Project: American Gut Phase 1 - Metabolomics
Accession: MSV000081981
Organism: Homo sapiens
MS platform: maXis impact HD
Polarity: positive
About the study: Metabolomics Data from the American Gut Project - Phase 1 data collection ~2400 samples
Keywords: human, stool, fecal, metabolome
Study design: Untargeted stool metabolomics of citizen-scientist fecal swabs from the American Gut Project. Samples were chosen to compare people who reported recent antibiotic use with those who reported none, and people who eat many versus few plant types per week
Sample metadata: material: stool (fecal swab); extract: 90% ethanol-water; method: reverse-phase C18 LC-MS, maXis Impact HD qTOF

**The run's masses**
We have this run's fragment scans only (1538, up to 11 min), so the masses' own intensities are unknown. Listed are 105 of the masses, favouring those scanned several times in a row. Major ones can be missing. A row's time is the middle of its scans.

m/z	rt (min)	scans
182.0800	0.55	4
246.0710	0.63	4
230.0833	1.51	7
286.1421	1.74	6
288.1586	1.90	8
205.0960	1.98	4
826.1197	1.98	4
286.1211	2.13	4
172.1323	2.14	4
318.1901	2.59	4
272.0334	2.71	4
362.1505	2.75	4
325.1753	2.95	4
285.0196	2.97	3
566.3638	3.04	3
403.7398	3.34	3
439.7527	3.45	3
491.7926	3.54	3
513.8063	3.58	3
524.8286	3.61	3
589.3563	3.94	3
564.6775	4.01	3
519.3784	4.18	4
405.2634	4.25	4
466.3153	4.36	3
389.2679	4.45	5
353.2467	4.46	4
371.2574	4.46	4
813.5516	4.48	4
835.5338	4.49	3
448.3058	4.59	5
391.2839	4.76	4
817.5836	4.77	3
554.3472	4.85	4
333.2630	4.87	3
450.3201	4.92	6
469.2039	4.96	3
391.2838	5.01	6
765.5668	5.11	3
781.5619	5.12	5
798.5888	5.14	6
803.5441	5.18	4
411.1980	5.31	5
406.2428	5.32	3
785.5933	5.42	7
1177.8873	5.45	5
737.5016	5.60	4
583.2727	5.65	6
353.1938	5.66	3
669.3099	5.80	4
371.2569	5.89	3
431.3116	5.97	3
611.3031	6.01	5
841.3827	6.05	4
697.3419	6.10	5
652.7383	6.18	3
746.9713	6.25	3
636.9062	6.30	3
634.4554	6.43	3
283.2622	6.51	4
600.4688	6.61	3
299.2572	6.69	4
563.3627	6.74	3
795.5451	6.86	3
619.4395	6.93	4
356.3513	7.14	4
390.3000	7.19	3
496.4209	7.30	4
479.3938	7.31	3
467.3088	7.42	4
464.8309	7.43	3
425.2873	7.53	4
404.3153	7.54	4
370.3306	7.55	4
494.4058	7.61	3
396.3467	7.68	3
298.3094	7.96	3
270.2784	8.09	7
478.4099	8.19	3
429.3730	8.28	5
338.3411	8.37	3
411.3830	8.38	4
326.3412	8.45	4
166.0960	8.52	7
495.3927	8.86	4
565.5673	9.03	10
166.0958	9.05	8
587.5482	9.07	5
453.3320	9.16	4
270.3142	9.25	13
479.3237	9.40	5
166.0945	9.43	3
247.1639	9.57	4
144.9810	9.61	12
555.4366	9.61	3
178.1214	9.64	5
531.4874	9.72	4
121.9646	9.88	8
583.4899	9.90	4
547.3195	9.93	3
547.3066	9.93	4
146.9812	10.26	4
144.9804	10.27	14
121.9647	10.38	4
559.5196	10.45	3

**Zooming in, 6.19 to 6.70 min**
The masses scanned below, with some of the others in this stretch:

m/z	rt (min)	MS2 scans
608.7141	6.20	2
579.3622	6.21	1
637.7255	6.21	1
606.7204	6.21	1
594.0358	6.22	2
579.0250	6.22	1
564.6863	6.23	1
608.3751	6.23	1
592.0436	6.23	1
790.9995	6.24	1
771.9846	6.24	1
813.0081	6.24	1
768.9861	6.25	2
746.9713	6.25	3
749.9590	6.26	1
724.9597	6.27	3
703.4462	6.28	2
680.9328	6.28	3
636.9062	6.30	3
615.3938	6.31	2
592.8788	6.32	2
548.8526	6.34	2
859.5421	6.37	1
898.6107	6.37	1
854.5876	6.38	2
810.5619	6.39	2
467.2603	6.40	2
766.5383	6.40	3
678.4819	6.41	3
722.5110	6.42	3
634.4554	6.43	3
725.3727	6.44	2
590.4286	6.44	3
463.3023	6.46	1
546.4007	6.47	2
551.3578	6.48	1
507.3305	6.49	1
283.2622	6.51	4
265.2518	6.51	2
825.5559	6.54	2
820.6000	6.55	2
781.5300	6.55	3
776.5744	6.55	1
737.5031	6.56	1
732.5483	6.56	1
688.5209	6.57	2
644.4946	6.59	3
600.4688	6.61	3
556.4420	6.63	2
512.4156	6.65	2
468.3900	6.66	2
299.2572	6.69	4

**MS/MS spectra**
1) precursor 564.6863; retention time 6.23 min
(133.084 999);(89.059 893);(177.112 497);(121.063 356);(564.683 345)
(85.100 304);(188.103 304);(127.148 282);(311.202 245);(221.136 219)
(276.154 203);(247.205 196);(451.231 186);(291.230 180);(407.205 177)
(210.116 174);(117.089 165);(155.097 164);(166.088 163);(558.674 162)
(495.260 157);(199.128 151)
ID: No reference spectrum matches. No formula scored well. By mass alone: 127.148 C9H19+, 89.059 C4H9O2+, 85.100 C6H13+.

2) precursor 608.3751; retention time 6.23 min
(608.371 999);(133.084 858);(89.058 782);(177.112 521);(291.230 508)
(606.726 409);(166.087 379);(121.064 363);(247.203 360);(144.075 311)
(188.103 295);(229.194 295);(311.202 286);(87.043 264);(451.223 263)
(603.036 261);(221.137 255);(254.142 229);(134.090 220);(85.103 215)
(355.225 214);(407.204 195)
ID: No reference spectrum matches. No formula scored well. By mass alone: 89.058 C4H9O2+, 87.043 C4H7O2+.

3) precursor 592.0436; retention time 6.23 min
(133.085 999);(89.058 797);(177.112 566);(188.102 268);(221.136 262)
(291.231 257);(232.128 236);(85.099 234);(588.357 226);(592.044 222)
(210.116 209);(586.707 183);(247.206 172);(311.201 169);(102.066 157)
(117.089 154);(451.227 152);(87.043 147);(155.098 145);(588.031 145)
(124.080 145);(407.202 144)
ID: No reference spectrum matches. No formula scored well. By mass alone: 89.058 C4H9O2+, 87.043 C4H7O2+, 85.099 C6H13+.

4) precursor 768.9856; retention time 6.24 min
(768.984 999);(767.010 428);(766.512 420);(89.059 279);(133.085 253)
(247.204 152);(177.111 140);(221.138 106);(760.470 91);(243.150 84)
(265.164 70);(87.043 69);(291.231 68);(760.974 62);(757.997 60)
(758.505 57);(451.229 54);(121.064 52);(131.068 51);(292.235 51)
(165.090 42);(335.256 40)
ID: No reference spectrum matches. No formula scored well. By mass alone: 89.059 C4H9O2+, 87.043 C4H7O2+.

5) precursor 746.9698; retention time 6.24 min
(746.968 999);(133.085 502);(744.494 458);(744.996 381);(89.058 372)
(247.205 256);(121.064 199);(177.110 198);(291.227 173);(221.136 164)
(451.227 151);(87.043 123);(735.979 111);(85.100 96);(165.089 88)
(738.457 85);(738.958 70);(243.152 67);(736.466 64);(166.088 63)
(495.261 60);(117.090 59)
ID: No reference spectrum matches. No formula scored well. By mass alone: 89.058 C4H9O2+, 87.043 C4H7O2+, 85.100 C6H13+.

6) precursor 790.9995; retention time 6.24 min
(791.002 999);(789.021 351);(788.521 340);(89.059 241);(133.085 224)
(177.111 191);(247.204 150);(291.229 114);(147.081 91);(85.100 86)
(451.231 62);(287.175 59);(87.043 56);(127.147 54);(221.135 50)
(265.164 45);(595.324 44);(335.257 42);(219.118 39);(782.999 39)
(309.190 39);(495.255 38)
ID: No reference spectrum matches. No formula scored well. By mass alone: 127.147 C9H19+, 89.059 C4H9O2+, 87.043 C4H7O2+, 85.100 C6H13+.

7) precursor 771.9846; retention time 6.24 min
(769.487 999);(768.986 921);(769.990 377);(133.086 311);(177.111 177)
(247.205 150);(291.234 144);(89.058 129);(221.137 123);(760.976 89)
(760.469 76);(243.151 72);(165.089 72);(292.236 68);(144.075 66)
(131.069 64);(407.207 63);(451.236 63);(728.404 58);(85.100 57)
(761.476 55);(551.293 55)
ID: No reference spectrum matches. No formula scored well. By mass alone: 89.058 C4H9O2+, 85.100 C6H13+.

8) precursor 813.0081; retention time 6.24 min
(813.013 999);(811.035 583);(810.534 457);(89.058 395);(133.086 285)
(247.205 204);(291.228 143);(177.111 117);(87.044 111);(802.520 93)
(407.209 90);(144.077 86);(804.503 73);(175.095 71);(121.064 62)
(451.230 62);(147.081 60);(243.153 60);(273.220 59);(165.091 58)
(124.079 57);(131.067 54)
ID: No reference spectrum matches. No formula scored well. By mass alone: 89.058 C4H9O2+, 87.044 C4H7O2+.

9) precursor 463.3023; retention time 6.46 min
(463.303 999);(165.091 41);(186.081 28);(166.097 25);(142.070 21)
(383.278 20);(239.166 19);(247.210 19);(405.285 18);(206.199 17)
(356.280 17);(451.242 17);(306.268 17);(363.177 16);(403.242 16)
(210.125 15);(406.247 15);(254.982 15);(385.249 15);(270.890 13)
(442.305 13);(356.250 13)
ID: Best ion formula, uncertain: C27H43O6+. This scan alone may not settle the call.

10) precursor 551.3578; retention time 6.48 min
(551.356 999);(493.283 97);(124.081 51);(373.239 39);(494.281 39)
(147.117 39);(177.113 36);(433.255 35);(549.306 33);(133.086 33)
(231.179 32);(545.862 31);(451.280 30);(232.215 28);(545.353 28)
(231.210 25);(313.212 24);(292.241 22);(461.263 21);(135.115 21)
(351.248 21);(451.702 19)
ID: Best ion formula, uncertain: C31H51O8+. This scan alone may not settle the call.

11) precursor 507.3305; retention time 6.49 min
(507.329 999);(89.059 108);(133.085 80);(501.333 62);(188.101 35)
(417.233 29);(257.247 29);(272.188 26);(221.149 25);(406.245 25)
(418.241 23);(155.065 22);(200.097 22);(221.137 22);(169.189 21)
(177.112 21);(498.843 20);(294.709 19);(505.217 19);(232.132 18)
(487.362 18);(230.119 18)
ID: Best ion formula, uncertain: C27H48NaO7+. This ion alone may not settle the call.

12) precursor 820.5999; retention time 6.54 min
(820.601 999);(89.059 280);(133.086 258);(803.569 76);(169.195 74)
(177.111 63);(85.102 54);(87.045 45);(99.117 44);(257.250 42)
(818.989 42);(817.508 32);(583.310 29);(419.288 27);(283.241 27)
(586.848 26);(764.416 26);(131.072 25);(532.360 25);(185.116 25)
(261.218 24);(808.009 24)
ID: Tentatively CCCCCCCCCCCCOCCOCCOCCOCCOCCOCCOCCOCCOCCOCCOCCOCCOCCOCCO or a related isomer (C40H82O15, [M+NH4]+).
Fragment ions: 820.601 precursor; 803.569 C40H83O15+ (NH3 lost); 419.288 C29H39O2+; 283.241 C21H31+; 261.218 C18H29O+; 185.116 C10H17O3+; 169.195 C12H25+; 133.086 C6H13O3+; 99.117 C7H15+; 89.059 C4H9O2+; 87.045 C4H7O2+; 85.102 C6H13+
Chance of each structure for C40H82O15 [M+NH4]+: 40% CCCCCCCCCCCCOCCOCCOCCOCCOCCOCCOCCOCCOCCOCCOCCOCCOCCOCCO; 16% CCCCCCOCCOCCOCCOCCOCCOCCOCCOCCOCCOCCOCCOCCOCCOCCOCCCCCC; 44% not listed

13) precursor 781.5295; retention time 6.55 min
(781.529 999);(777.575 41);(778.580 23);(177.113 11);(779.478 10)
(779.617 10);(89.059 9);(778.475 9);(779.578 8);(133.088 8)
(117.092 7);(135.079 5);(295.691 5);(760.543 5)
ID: Best ion formula, uncertain: C38H78NaO14+. This ion alone may not settle the call.

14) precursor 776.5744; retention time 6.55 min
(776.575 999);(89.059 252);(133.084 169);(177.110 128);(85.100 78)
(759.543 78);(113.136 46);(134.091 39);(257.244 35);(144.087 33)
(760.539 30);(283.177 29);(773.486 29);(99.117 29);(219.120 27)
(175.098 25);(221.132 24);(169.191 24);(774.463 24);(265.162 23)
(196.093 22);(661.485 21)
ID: Tentatively CCCCCCCCCCCCOCCOCCOCCOCCOCCOCCOCCOCCOCCOCCOCCOCCOCCO or a related isomer (C38H78O14, [M+NH4]+). Class: Organooxygen compounds.
Fragment ions: 776.575 precursor; 760.539 C37H78NO14+ (CH4 lost); 759.543 C38H79O14+ (NH3 lost); 661.485 C36H69O10+; 265.162 C12H25O6+; 257.244 C16H33O2+; 221.132 C17H17+; 219.120 C10H19O5+; 133.084 C6H13O3+; 99.117 C7H15+; 89.059 C4H9O2+; 85.100 C6H13+
Chance of each structure for C38H78O14 [M+NH4]+: 37% CCCCCCCCCCCCOCCOCCOCCOCCOCCOCCOCCOCCOCCOCCOCCOCCOCCO; 63% not listed

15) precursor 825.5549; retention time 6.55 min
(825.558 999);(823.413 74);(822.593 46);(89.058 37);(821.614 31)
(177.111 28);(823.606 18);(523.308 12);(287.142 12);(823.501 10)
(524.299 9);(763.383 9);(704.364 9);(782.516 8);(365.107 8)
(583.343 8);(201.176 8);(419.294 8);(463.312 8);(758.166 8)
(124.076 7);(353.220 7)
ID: Comes out with scan 12, and the two masses fit one molecule, C40H82O15, as [M+NH4]+ there and [M+Na]+ here. That would make the ion C40H82NaO15+.

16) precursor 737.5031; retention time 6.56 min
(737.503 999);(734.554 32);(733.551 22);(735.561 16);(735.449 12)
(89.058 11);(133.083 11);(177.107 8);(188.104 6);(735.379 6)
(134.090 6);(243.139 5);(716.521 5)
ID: Best ion formula, uncertain: C36H74NaO13+. This ion alone may not settle the call.

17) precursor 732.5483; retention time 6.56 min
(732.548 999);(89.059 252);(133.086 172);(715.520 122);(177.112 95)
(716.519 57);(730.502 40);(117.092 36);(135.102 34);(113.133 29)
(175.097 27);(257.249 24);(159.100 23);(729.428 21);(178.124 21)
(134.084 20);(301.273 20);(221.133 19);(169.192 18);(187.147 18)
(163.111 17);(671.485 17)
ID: Tentatively CCCCCCCCCCCCOCCOCCOCCOCCOCCOCCOCCOCCOCCOCCOCCOCCO or a related isomer (C36H74O13, [M+NH4]+). Class: Organooxygen compounds.
Fragment ions: 732.548 precursor; 715.520 C36H75O13+ (NH3 lost); 671.485 C34H71O12+ (C2H7NO lost); 301.273 C18H37O3+; 221.133 C17H17+; 187.147 C14H19+; 175.097 C8H15O4+; 169.192 C12H25+; 163.111 C11H15O+; 159.100 C8H15O3+; 135.102 C6H15O3+; 133.086 C6H13O3+; 113.133 C8H17+; 89.059 C4H9O2+
Chance of each structure for C36H74O13 [M+NH4]+: 42% CCCCCCCCCCCCOCCOCCOCCOCCOCCOCCOCCOCCOCCOCCOCCOCCO; 58% not listed

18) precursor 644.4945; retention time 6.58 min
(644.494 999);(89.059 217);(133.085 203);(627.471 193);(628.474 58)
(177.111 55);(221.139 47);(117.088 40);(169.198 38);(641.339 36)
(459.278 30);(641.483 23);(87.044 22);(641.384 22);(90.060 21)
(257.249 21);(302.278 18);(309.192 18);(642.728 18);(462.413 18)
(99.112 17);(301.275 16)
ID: Composition C32H70NO11+; not identified further. This scan alone may not settle the call.
Fragment ions: 644.494 precursor; 462.413 C26H56NO5+ (C6H14O6 lost); 459.278 C20H43O11+ (C12H27N lost); 133.085 C6H13O3+; 89.059 C4H9O2+; 87.044 C4H7O2+

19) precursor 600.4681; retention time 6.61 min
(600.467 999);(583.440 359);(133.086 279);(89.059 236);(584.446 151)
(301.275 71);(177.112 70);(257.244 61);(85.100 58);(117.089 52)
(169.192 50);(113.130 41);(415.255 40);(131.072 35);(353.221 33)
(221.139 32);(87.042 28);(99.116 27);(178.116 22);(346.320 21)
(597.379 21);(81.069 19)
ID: Tentatively Polidocanol, CCCCCCCCCCCCOCCOCCOCCOCCOCCOCCOCCOCCOCCO or a related isomer (C30H62O10, [M+NH4]+). Class: Organooxygen compounds.
Fragment ions: 600.467 precursor; 583.440 C30H63O10+ (NH3 lost); 415.255 C18H39O10+ (C12H27N lost); 257.244 C16H33O2+; 221.139 C10H21O5+; 133.086 C6H13O3+; 117.089 C6H13O2+; 99.116 C7H15+; 89.059 C4H9O2+; 87.042 C4H7O2+; 85.100 C6H13+; 81.069 C6H9+

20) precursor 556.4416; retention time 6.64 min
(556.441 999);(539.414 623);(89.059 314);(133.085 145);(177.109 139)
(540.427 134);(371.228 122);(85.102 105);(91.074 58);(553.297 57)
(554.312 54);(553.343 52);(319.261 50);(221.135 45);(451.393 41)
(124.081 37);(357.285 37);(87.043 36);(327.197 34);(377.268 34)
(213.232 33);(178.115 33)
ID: Likely Octaethylene glycol monododecyl ether, CCCCCCCCCCCCOCCOCCOCCOCCOCCOCCOCCOCCO or a close isomer (C28H58O9, [M+NH4]+).
Fragment ions: 556.441 precursor; 539.414 C28H59O9+ (NH3 lost); 371.228 C16H35O9+ (C12H27N lost); 327.197 C14H31O8+; 221.135 C10H21O5+; 133.085 C6H13O3+; 91.074 C4H11O2+; 89.059 C4H9O2+; 87.043 C4H7O2+; 85.102 C6H13+

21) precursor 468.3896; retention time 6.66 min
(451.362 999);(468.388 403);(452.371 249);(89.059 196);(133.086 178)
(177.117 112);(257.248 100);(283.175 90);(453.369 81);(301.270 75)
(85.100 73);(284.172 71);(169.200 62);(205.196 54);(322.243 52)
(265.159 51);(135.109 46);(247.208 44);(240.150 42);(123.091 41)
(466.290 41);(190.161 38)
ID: Best ion formula, uncertain: C24H54NO7+. This scan alone may not settle the call.
Fragment ions: 468.388 precursor; 451.362 C24H51O7+ (NH3 lost); 283.175 C12H27O7+ (C12H27N lost); 257.248 C16H33O2+; 205.196 C15H25+; 85.100 C6H13+
Chance of each structure for C24H50O7 [M+NH4]+: 24% Hexaethylene glycol monododecyl ether, CCCCCCCCCCCCOCCOCCOCCOCCOCCOCCO; 76% not listed

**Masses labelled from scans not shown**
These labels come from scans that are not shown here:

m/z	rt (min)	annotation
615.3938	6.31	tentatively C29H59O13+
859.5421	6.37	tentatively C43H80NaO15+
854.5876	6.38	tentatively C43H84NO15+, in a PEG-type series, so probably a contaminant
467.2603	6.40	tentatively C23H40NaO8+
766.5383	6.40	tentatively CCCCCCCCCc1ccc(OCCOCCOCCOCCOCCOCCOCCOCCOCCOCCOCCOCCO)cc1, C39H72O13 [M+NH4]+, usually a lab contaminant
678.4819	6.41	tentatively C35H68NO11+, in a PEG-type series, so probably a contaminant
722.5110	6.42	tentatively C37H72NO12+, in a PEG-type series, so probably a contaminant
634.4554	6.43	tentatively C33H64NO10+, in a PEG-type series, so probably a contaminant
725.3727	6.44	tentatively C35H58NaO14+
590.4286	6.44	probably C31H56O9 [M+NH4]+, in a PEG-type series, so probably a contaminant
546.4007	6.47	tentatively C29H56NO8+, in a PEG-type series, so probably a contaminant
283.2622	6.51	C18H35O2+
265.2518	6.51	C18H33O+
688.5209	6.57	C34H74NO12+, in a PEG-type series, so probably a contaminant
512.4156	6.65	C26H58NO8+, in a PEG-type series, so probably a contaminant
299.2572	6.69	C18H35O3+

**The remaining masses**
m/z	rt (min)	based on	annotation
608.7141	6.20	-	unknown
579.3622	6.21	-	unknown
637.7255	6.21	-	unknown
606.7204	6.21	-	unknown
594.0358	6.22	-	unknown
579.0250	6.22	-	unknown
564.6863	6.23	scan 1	unknown
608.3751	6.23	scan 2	unknown
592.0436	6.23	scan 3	unknown
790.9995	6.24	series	probably an ethoxylated polymer, one of a series with steps of C2H4O
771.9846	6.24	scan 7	unknown
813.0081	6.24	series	probably an ethoxylated polymer, one of a series with steps of C2H4O
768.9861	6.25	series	probably an ethoxylated polymer, one of a series with steps of C2H4O
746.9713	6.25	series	probably an ethoxylated polymer, one of a series with steps of C2H4O
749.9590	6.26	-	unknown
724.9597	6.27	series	probably an ethoxylated polymer, one of a series with steps of C2H4O
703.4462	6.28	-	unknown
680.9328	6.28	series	probably an ethoxylated polymer, one of a series with steps of C2H4O
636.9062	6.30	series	probably an ethoxylated polymer, one of a series with steps of C2H4O
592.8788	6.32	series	probably an ethoxylated polymer, one of a series with steps of C2H4O
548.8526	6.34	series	probably an ethoxylated polymer, one of a series with steps of C2H4O
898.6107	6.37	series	probably an ethoxylated polymer, one of a series with steps of C2H4O
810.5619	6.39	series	probably an ethoxylated polymer, one of a series with steps of C2H4O
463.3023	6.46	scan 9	tentatively C27H43O6+
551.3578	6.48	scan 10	tentatively C31H51O8+
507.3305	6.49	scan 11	tentatively C27H48NaO7+
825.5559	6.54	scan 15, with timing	probably [M+Na]+ of the molecule that gives 820.6000 (C40H82O15), usually a lab contaminant
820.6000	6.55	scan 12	tentatively CCCCCCCCCCCCOCCOCCOCCOCCOCCOCCOCCOCCOCCOCCOCCOCCOCCOCCO or an isomer, C40H82O15 [M+NH4]+, usually a lab contaminant
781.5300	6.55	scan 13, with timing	probably [M+Na]+ of the molecule that gives 776.5744 (C38H78O14), usually a lab contaminant
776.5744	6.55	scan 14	tentatively CCCCCCCCCCCCOCCOCCOCCOCCOCCOCCOCCOCCOCCOCCOCCOCCOCCO or an isomer, C38H78O14 [M+NH4]+, usually a lab contaminant
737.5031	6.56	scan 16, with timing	probably [M+Na]+ of the molecule that gives 732.5483 (C36H74O13), usually a lab contaminant
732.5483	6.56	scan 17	tentatively CCCCCCCCCCCCOCCOCCOCCOCCOCCOCCOCCOCCOCCOCCOCCOCCO or an isomer, C36H74O13 [M+NH4]+, usually a lab contaminant
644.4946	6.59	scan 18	probably C32H70NO11+, in a PEG-type series, so probably a contaminant
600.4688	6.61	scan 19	tentatively Polidocanol or an isomer, C30H62O10 [M+NH4]+, usually a lab contaminant
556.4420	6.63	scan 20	likely Octaethylene glycol monododecyl ether or an isomer, C28H58O9 [M+NH4]+, usually a lab contaminant
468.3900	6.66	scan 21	tentatively C24H54NO7+, in a PEG-type series, so probably a contaminant

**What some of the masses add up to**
- At 6.55 min, 2 masses probably come from one molecule, tentatively CCCCCCCCCCCCOCCOCCOCCOCCOCCOCCOCCOCCOCCOCCOCCOCCOCCOCCO or an isomer (C40H82O15), usually a lab contaminant: 820.6000 [M+NH4]+ and 825.5559 [M+Na]+.
- At 6.55 min, 2 masses probably come from one molecule, tentatively CCCCCCCCCCCCOCCOCCOCCOCCOCCOCCOCCOCCOCCOCCOCCOCCOCCO or an isomer (C38H78O14), usually a lab contaminant: 776.5744 [M+NH4]+ and 781.5300 [M+Na]+.
- At 6.56 min, 2 masses probably come from one molecule, tentatively CCCCCCCCCCCCOCCOCCOCCOCCOCCOCCOCCOCCOCCOCCOCCOCCO or an isomer (C36H74O13), usually a lab contaminant: 732.5483 [M+NH4]+ and 737.5031 [M+Na]+.